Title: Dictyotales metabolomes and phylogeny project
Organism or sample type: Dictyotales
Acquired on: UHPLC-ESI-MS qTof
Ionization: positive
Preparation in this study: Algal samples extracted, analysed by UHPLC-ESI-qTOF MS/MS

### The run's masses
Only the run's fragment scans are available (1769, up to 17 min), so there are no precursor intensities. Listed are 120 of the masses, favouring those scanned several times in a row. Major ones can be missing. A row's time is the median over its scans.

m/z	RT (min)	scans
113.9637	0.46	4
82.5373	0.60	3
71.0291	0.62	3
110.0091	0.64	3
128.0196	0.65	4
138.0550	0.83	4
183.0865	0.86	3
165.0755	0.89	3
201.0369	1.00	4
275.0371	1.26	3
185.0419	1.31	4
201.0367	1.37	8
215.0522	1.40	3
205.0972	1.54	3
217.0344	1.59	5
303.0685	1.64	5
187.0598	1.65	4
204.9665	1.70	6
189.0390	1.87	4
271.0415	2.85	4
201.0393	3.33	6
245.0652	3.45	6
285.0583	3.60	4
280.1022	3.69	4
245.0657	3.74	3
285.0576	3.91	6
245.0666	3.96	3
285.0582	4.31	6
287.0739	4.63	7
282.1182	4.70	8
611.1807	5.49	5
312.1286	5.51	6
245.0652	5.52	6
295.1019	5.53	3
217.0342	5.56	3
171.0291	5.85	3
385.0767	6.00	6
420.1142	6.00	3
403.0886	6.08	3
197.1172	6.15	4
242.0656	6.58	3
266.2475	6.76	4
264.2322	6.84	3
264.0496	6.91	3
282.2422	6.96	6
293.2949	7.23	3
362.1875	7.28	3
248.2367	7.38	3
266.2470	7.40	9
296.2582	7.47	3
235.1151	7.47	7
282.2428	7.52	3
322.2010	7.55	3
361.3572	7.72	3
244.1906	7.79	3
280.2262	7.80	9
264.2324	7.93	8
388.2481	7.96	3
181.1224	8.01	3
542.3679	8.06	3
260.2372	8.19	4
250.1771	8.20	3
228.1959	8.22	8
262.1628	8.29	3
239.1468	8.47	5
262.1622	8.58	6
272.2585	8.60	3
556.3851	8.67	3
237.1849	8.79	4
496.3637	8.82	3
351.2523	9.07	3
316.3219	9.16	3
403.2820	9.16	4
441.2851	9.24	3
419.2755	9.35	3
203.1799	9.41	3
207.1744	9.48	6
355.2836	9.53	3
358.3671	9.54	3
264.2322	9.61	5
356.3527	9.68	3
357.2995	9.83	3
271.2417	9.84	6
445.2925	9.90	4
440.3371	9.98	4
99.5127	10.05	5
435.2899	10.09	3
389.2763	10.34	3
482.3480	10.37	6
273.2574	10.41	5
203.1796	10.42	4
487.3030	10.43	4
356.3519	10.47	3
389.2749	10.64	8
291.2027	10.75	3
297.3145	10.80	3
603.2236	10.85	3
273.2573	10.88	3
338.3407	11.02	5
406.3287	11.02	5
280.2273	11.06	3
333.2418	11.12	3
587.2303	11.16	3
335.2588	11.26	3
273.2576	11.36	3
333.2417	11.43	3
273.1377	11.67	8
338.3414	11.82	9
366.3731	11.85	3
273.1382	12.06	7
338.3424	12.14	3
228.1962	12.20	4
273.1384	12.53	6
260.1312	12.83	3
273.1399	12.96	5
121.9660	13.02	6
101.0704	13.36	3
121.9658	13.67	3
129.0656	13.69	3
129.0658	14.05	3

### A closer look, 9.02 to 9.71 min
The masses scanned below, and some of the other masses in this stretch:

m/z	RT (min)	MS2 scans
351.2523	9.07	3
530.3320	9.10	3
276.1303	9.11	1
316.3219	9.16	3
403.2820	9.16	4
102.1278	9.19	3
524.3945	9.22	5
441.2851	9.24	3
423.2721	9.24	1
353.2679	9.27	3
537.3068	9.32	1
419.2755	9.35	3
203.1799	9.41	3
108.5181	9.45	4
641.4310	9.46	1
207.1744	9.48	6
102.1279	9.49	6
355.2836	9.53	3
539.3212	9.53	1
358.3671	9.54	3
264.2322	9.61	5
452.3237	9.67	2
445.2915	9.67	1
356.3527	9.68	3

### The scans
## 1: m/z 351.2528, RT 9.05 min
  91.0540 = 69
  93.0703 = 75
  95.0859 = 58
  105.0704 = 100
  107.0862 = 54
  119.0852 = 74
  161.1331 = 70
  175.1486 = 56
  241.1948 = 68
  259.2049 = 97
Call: Ion formula C21H35O4+; adduct and structure open. Confidence 1.00.
Peak formulas, by exact mass:
91.0540 = C7H7+
93.0703 = C7H9+
95.0859 = C7H11+
105.0704 = C8H9+
107.0862 = C8H11+
119.0852 = C9H11+
161.1331 = C12H17+ (C9H18O4 lost)
175.1486 = C13H19+ (C8H16O4 lost)
241.1948 = C18H25+
259.2049 = C18H27O+ (C3H8O3 lost)

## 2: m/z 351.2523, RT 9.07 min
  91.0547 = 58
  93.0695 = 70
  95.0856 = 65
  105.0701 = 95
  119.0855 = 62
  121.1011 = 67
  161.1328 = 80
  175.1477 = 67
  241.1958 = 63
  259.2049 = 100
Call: Ion formula C21H35O4+; adduct and structure open. Confidence 1.00.
Peak formulas, by exact mass:
91.0547 = C7H7+
93.0695 = C7H9+
95.0856 = C7H11+
105.0701 = C8H9+
119.0855 = C9H11+
121.1011 = C9H13+
161.1328 = C12H17+ (C9H18O4 lost)
175.1477 = C13H19+ (C8H16O4 lost)
241.1958 = C18H25+
259.2049 = C18H27O+ (C3H8O3 lost)

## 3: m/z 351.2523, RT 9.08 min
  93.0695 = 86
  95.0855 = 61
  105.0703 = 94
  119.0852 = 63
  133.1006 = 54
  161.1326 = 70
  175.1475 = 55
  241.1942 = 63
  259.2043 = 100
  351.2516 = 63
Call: Ion formula C21H35O4+; adduct and structure open. Confidence 1.00.
Peak formulas, by exact mass:
93.0695 = C7H9+
95.0855 = C7H11+
105.0703 = C8H9+
119.0852 = C9H11+
133.1006 = C10H13+
161.1326 = C12H17+ (C9H18O4 lost)
175.1475 = C13H19+ (C8H16O4 lost)
241.1942 = C18H25+
259.2043 = C18H27O+ (C3H8O3 lost)
351.2516 = precursor

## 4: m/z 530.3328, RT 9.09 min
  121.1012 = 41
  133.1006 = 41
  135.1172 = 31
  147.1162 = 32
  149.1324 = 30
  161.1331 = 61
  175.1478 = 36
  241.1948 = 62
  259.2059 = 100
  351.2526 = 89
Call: C27H48NO9+; most likely C27H44O9 as [M+NH4]+. No structure assigned. Confidence 0.95.
Peak formulas, by exact mass:
121.1012 = C9H13+
133.1006 = C10H13+
135.1172 = C10H15+
147.1162 = C11H15+
149.1324 = C11H17+
161.1331 = C12H17+
175.1478 = C13H19+
241.1948 = C18H25+
259.2059 = C18H27O+
351.2526 = C21H35O4+ (C6H13NO5 lost)

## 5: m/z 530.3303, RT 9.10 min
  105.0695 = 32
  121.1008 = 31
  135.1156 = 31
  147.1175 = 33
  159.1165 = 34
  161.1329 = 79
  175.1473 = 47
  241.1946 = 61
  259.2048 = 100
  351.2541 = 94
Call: Ion formula C27H48NO9+; adduct and structure open. Confidence 0.97.
Peak formulas, by exact mass:
105.0695 = C8H9+
121.1008 = C9H13+
135.1156 = C10H15+
147.1175 = C11H15+
159.1165 = C12H15+
161.1329 = C12H17+
175.1473 = C13H19+
241.1946 = C18H25+
259.2048 = C18H27O+
351.2541 = C21H35O4+ (C6H13NO5 lost)

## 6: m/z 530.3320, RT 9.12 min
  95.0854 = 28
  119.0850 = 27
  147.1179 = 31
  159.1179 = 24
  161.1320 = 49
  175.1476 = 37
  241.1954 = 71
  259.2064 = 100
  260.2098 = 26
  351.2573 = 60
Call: C27H48NO9+; most likely C27H44O9 as [M+NH4]+. No structure assigned. Confidence 0.94.
Peak formulas, by exact mass:
95.0854 = C7H11+
119.0850 = C9H11+
161.1320 = C12H17+
175.1476 = C13H19+
241.1954 = C18H25+
259.2064 = C18H27O+

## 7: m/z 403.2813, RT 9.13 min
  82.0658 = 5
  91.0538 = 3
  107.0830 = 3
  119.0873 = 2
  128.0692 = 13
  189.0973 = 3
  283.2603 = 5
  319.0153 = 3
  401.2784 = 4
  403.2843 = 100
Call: Low-mass fragments fit 91.0538 C7H7+, 82.0658 C5H8N+.

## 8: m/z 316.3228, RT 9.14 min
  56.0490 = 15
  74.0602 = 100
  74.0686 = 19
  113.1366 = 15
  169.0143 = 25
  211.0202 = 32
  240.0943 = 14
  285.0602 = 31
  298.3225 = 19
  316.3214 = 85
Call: Low-mass fragments fit 74.0602 C3H8NO+, 56.0490 C3H6N+.

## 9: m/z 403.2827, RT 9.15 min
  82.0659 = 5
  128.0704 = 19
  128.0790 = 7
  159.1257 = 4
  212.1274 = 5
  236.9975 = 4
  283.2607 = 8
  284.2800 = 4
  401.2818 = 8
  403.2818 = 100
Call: Unassigned.

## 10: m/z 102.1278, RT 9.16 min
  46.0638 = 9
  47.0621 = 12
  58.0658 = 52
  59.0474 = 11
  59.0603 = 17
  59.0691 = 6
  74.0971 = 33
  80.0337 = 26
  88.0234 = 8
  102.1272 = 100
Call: C6H16N+; most likely C6H15N as [M+H]+. No structure assigned.

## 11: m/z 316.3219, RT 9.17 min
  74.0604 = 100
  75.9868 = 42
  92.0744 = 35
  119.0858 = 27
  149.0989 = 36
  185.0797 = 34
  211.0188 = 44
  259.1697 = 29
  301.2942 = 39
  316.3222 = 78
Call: Best ion formula, uncertain: C19H42NO2+. A better scan would help confirm this. Some main peaks are unassigned, so the spectrum may be mixed.

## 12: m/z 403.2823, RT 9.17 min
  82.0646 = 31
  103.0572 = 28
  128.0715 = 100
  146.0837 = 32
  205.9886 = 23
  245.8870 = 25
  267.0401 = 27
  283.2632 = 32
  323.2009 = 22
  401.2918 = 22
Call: Low-mass fragments fit 82.0646 C5H8N+.

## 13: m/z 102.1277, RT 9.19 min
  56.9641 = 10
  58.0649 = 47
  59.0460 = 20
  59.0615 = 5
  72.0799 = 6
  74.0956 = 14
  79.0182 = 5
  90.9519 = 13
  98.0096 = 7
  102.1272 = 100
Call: C6H16N+; most likely C6H15N as [M+H]+. No structure assigned. Confidence 0.96. Likely class: Organonitrogen compounds.
Peak formulas, by exact mass:
58.0649 = C3H8N+ (C3H8 lost)
72.0799 = C4H10N+ (C2H6 lost)
74.0956 = C4H12N+ (C2H4 lost)
102.1272 = precursor
Candidates for C6H15N [M+H]+, with the chance of each:
0.36 Triethylamine, CCN(CC)CC
0.28 hexylamine, CCCCCCN
0.03 N,N-dimethylbutylamine, CCCCN(C)C
0.33 something else

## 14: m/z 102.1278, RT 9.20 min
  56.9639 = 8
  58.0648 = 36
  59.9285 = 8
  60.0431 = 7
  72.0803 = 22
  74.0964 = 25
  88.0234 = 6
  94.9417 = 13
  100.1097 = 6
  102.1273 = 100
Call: C6H16N+; most likely C6H15N as [M+H]+. No structure assigned. Confidence 0.91. Likely class: Organonitrogen compounds. A better scan would help confirm this.
Peak formulas, by exact mass:
58.0648 = C3H8N+ (C3H8 lost)
72.0803 = C4H10N+ (C2H6 lost)
74.0964 = C4H12N+ (C2H4 lost)
102.1273 = precursor
Candidates for C6H15N [M+H]+, with the chance of each:
0.46 Triethylamine, CCN(CC)CC
0.54 something else

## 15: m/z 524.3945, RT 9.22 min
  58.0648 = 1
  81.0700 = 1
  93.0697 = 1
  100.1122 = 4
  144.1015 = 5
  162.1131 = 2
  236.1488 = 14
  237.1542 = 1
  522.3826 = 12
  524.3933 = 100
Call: [M+H]+ of LDGTS 20:3, C30H53NO6 (rule-based lipid annotation). Double-bond position and branching are not determined.
Peak formulas, by exact mass:
58.0648 = C3H8N+
81.0700 = C6H9+
93.0697 = C7H9+
100.1122 = C6H14N+
144.1015 = C7H14NO2+
162.1131 = C7H16NO3+
236.1488 = C10H22NO5+
524.3933 = precursor

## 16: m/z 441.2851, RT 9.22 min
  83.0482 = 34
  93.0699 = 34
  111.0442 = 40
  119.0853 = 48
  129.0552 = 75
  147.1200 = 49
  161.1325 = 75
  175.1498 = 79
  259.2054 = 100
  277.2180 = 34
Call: A weak lead: FA 18:4 ester of mannitol, C24H40O7, [M+H]+. Confidence 0.63.
Peak formulas, by exact mass:
83.0482 = C5H7O+
93.0699 = C7H9+
111.0442 = C6H7O2+
119.0853 = C9H11+
129.0552 = C6H9O3+
161.1325 = C12H17+
259.2054 = C18H27O+ (C6H14O6 lost)

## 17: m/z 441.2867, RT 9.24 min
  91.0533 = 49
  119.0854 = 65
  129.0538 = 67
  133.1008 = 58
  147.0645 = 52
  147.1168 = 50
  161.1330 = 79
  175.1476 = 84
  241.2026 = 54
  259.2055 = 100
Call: A weak lead: FA 18:4 ester of mannitol, C24H40O7, [M+H]+. Confidence 0.61.
Peak formulas, by exact mass:
91.0533 = C7H7+
119.0854 = C9H11+
129.0538 = C6H9O3+
133.1008 = C10H13+
147.0645 = C6H11O4+
147.1168 = C11H15+
161.1330 = C12H17+
175.1476 = C13H19+
259.2055 = C18H27O+ (C6H14O6 lost)

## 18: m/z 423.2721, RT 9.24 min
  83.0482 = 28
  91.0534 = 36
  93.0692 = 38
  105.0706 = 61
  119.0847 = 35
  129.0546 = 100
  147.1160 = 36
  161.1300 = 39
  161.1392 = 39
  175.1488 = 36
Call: Ion formula C24H39O6+; adduct and structure open. Confidence 0.99.
Peak formulas, by exact mass:
83.0482 = C5H7O+
91.0534 = C7H7+
93.0692 = C7H9+
105.0706 = C8H9+
119.0847 = C9H11+
129.0546 = C6H9O3+
147.1160 = C11H15+
175.1488 = C13H19+

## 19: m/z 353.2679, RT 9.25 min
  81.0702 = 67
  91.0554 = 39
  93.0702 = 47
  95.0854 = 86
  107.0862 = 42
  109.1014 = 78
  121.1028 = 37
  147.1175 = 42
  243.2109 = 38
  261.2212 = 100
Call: A weak lead: MG 18:3, C21H36O4, [M+H]+. Confidence 0.55.
Peak formulas, by exact mass:
81.0702 = C6H9+
93.0702 = C7H9+
95.0854 = C7H11+
107.0862 = C8H11+
109.1014 = C8H13+
147.1175 = C11H15+
243.2109 = C18H27+
261.2212 = C18H29O+ (C3H8O3 lost)

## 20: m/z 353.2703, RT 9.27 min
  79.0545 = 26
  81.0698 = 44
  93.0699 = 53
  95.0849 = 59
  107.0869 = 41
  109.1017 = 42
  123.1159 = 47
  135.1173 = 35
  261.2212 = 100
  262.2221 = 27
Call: A weak lead: MG 18:3, C21H36O4, [M+H]+. Confidence 0.56.
Peak formulas, by exact mass:
79.0545 = C6H7+
81.0698 = C6H9+
93.0699 = C7H9+
95.0849 = C7H11+
109.1017 = C8H13+
123.1159 = C9H15+
135.1173 = C10H15+
261.2212 = C18H29O+ (C3H8O3 lost)

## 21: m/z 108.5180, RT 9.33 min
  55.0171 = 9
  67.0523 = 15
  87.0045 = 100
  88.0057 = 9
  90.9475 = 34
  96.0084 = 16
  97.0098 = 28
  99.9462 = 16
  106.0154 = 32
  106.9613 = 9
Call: Unknown.

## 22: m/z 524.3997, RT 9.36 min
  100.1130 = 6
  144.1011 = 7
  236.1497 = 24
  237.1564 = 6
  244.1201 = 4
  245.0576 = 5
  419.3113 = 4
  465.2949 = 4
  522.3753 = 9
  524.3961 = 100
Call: No confident match or formula.

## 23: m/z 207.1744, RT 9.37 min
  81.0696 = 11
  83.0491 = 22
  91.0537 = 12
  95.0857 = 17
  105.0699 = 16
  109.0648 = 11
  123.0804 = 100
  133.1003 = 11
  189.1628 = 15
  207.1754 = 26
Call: Ion formula C14H23O+; adduct and structure open. Confidence 1.00.
Peak formulas, by exact mass:
81.0696 = C6H9+ (C8H14O lost)
83.0491 = C5H7O+ (C9H16 lost)
91.0537 = C7H7+ (C7H16O lost)
95.0857 = C7H11+ (C7H12O lost)
105.0699 = C8H9+ (C6H14O lost)
109.0648 = C7H9O+ (C7H14 lost)
123.0804 = C8H11O+ (C6H12 lost)
133.1003 = C10H13+ (C4H10O lost)
189.1628 = C14H21+ (H2O lost)
207.1754 = precursor

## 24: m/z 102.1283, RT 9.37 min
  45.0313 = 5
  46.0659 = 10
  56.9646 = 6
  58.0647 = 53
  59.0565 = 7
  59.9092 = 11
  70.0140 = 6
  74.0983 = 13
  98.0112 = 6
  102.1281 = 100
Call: Neutral losses: C4H8 to 46.0659. Low-mass fragments fit 58.0647 C3H8N+, 46.0659 C2H8N+.

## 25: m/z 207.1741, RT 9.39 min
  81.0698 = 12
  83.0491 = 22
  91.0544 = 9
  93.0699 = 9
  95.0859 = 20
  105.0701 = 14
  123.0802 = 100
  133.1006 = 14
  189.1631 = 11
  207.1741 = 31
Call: Ion formula C14H23O+; adduct and structure open. Confidence 1.00.
Peak formulas, by exact mass:
81.0698 = C6H9+ (C8H14O lost)
83.0491 = C5H7O+ (C9H16 lost)
91.0544 = C7H7+ (C7H16O lost)
93.0699 = C7H9+ (C7H14O lost)
95.0859 = C7H11+ (C7H12O lost)
105.0701 = C8H9+ (C6H14O lost)
123.0802 = C8H11O+ (C6H12 lost)
133.1006 = C10H13+ (C4H10O lost)
189.1631 = C14H21+ (H2O lost)
207.1741 = precursor

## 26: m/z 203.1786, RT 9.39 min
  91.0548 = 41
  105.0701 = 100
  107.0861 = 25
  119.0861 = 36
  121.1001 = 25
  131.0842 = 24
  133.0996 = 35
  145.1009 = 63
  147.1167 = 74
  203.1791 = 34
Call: Ion formula C15H23+; adduct and structure open. Confidence 1.00.
Peak formulas, by exact mass:
91.0548 = C7H7+ (C8H16 lost)
105.0701 = C8H9+ (C7H14 lost)
107.0861 = C8H11+ (C7H12 lost)
119.0861 = C9H11+ (C6H12 lost)
121.1001 = C9H13+ (C6H10 lost)
145.1009 = C11H13+ (C4H10 lost)
147.1167 = C11H15+ (C4H8 lost)
203.1791 = precursor

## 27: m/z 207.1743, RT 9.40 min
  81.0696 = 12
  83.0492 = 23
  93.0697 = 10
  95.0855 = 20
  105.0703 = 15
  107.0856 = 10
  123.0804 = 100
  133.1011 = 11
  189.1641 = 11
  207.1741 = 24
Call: Ion formula C14H23O+; adduct and structure open. Confidence 1.00.
Peak formulas, by exact mass:
81.0696 = C6H9+ (C8H14O lost)
83.0492 = C5H7O+ (C9H16 lost)
93.0697 = C7H9+ (C7H14O lost)
95.0855 = C7H11+ (C7H12O lost)
105.0703 = C8H9+ (C6H14O lost)
107.0856 = C8H11+ (C6H12O lost)
123.0804 = C8H11O+ (C6H12 lost)
133.1011 = C10H13+ (C4H10O lost)
189.1641 = C14H21+ (H2O lost)
207.1741 = precursor

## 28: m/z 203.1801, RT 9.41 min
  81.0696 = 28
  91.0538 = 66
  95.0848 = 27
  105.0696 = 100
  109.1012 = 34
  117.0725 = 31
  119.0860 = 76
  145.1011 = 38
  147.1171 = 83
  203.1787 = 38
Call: Ion formula C15H23+; adduct and structure open. Confidence 1.00.
Peak formulas, by exact mass:
81.0696 = C6H9+ (C9H14 lost)
91.0538 = C7H7+ (C8H16 lost)
95.0848 = C7H11+ (C8H12 lost)
105.0696 = C8H9+ (C7H14 lost)
109.1012 = C8H13+ (C7H10 lost)
119.0860 = C9H11+ (C6H12 lost)
145.1011 = C11H13+ (C4H10 lost)
147.1171 = C11H15+ (C4H8 lost)
203.1787 = precursor

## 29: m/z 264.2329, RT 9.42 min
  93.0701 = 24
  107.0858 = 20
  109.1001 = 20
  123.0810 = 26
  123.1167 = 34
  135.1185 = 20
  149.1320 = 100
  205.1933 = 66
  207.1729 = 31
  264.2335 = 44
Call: Ion formula C17H30NO+; adduct and structure open. Confidence 1.00. Likely class: Prenol lipids.
Peak formulas, by exact mass:
93.0701 = C7H9+ (C10H21NO lost)
107.0858 = C8H11+ (C9H19NO lost)
109.1001 = C8H13+ (C9H17NO lost)
123.0810 = C8H11O+ (C9H19N lost)
123.1167 = C9H15+ (C8H15NO lost)
149.1320 = C11H17+ (C6H13NO lost)
207.1729 = C14H23O+ (C3H7N lost)
264.2335 = precursor

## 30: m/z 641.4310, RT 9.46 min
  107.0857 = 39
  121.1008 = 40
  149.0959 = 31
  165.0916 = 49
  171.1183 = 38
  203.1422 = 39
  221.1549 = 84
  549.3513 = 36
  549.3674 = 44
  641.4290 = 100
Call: Low-mass fragments fit 165.0916 C10H13O2+, 149.0959 C10H13O+, 121.1008 C9H13+, 107.0857 C8H11+.

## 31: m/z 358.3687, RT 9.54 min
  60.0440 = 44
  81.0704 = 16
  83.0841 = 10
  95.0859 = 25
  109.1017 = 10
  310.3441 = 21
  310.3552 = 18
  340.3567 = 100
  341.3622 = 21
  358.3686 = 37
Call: C22H48NO2+; most likely C22H47NO2 as [M+H]+. No structure assigned. Confidence 0.95.
Peak formulas, by exact mass:
60.0440 = C2H6NO+
81.0704 = C6H9+
95.0859 = C7H11+
109.1017 = C8H13+
340.3567 = C22H46NO+ (H2O lost)
358.3686 = precursor

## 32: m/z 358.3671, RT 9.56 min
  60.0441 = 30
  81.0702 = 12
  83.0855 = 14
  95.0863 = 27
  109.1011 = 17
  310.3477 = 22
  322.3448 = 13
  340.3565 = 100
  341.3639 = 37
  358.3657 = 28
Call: C22H48NO2+; most likely C22H47NO2 as [M+H]+. No structure assigned. Confidence 0.97.
Peak formulas, by exact mass:
60.0441 = C2H6NO+
81.0702 = C6H9+
83.0855 = C6H11+
95.0863 = C7H11+
109.1011 = C8H13+
310.3477 = C21H44N+ (CH4O2 lost)
322.3448 = C22H44N+ (2 H2O lost)
340.3565 = C22H46NO+ (H2O lost)
358.3657 = precursor

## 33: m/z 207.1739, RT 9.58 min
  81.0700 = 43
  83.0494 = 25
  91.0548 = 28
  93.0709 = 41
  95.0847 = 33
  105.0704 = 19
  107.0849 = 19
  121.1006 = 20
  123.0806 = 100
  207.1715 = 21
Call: Ion formula C14H23O+; adduct and structure open. Confidence 1.00.
Peak formulas, by exact mass:
81.0700 = C6H9+ (C8H14O lost)
83.0494 = C5H7O+ (C9H16 lost)
91.0548 = C7H7+ (C7H16O lost)
95.0847 = C7H11+ (C7H12O lost)
105.0704 = C8H9+ (C6H14O lost)
107.0849 = C8H11+ (C6H12O lost)
121.1006 = C9H13+ (C5H10O lost)
123.0806 = C8H11O+ (C6H12 lost)
207.1715 = precursor

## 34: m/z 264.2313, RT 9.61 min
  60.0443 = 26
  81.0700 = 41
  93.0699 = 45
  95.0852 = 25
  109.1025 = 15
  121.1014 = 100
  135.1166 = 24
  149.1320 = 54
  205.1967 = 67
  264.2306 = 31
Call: Ion formula C17H30NO+; adduct and structure open. Confidence 1.00. Likely class: Prenol lipids.
Peak formulas, by exact mass:
60.0443 = C2H6NO+
81.0700 = C6H9+ (C11H21NO lost)
93.0699 = C7H9+ (C10H21NO lost)
95.0852 = C7H11+ (C10H19NO lost)
121.1014 = C9H13+ (C8H17NO lost)
135.1166 = C10H15+ (C7H15NO lost)
149.1320 = C11H17+ (C6H13NO lost)
264.2306 = precursor
Candidates for C17H29NO [M+H]+, with the chance of each:
0.16 CC(=O)NC1(C)CCC(C(C)=CC=CC(C)C)CC1
0.06 CC(=O)NC(C)(CCC=C(C)C)C1CC=C(C)CC1 (in silico)
0.04 CC(=O)NC12CCCC(C)(CCC3C1CC3(C)C)C2
0.74 something else

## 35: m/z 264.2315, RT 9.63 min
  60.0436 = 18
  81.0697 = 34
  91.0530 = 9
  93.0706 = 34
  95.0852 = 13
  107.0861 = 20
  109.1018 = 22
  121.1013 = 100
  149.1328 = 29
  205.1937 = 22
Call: Ion formula C17H30NO+; adduct and structure open. Confidence 1.00. Likely class: Prenol lipids.
Peak formulas, by exact mass:
60.0436 = C2H6NO+
81.0697 = C6H9+ (C11H21NO lost)
93.0706 = C7H9+ (C10H21NO lost)
95.0852 = C7H11+ (C10H19NO lost)
107.0861 = C8H11+ (C9H19NO lost)
109.1018 = C8H13+ (C9H17NO lost)
121.1013 = C9H13+ (C8H17NO lost)
149.1328 = C11H17+ (C6H13NO lost)
205.1937 = C15H25+ (C2H5NO lost)
Candidates for C17H29NO [M+H]+, with the chance of each:
0.16 CC(=O)NC1(C)CCC(C(C)=CC=CC(C)C)CC1
0.06 CC(=O)NC(C)(CCC=C(C)C)C1CC=C(C)CC1 (in silico)
0.04 CC(=O)NC12CCCC(C)(CCC3C1CC3(C)C)C2
0.74 something else

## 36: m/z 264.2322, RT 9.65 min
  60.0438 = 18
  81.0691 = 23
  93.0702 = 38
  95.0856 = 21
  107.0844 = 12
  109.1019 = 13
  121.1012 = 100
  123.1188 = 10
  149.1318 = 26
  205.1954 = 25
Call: Ion formula C17H30NO+; adduct and structure open. Confidence 1.00. Likely class: Prenol lipids.
Peak formulas, by exact mass:
60.0438 = C2H6NO+
81.0691 = C6H9+ (C11H21NO lost)
93.0702 = C7H9+ (C10H21NO lost)
95.0856 = C7H11+ (C10H19NO lost)
107.0844 = C8H11+ (C9H19NO lost)
109.1019 = C8H13+ (C9H17NO lost)
121.1012 = C9H13+ (C8H17NO lost)
149.1318 = C11H17+ (C6H13NO lost)
205.1954 = C15H25+ (C2H5NO lost)
Candidates for C17H29NO [M+H]+, with the chance of each:
0.16 CC(=O)NC1(C)CCC(C(C)=CC=CC(C)C)CC1
0.06 CC(=O)NC(C)(CCC=C(C)C)C1CC=C(C)CC1 (in silico)
0.04 CC(=O)NC12CCCC(C)(CCC3C1CC3(C)C)C2
0.74 something else

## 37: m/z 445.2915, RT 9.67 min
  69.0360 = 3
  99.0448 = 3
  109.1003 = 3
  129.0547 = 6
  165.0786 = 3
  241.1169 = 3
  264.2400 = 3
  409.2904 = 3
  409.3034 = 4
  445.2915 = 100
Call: Best ion formula, uncertain: C25H42NaO5+.

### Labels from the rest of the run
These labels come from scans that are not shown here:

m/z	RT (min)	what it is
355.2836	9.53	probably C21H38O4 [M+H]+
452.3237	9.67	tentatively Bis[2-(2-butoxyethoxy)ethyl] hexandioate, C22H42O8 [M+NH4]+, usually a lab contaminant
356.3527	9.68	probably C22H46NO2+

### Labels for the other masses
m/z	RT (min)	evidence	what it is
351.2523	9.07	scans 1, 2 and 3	C21H35O4+
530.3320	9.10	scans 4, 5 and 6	probably C27H44O9 [M+NH4]+
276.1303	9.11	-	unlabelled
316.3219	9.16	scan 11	tentatively C19H42NO2+ (the spectrum may be mixed)
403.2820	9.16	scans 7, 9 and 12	unlabelled
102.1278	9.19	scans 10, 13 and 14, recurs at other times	probably C6H15N [M+H]+ (perhaps background, or a peak's tail)
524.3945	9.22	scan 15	LDGTS 20:3, C30H53NO6 [M+H]+
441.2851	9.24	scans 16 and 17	tentatively FA 18:4 ester of mannitol, C24H40O7 [M+H]+
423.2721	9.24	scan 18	C24H39O6+
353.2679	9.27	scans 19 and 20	tentatively MG 18:3, C21H36O4 [M+H]+
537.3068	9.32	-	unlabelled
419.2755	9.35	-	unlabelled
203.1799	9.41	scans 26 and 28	C15H23+
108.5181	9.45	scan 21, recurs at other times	unlabelled (perhaps background, or a peak's tail)
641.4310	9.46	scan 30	unlabelled
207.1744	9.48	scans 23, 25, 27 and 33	C14H23O+
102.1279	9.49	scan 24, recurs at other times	unlabelled (perhaps background, or a peak's tail)
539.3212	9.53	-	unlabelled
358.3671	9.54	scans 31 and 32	probably C22H47NO2 [M+H]+
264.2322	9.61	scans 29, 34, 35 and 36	C17H30NO+
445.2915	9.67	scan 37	tentatively C25H42NaO5+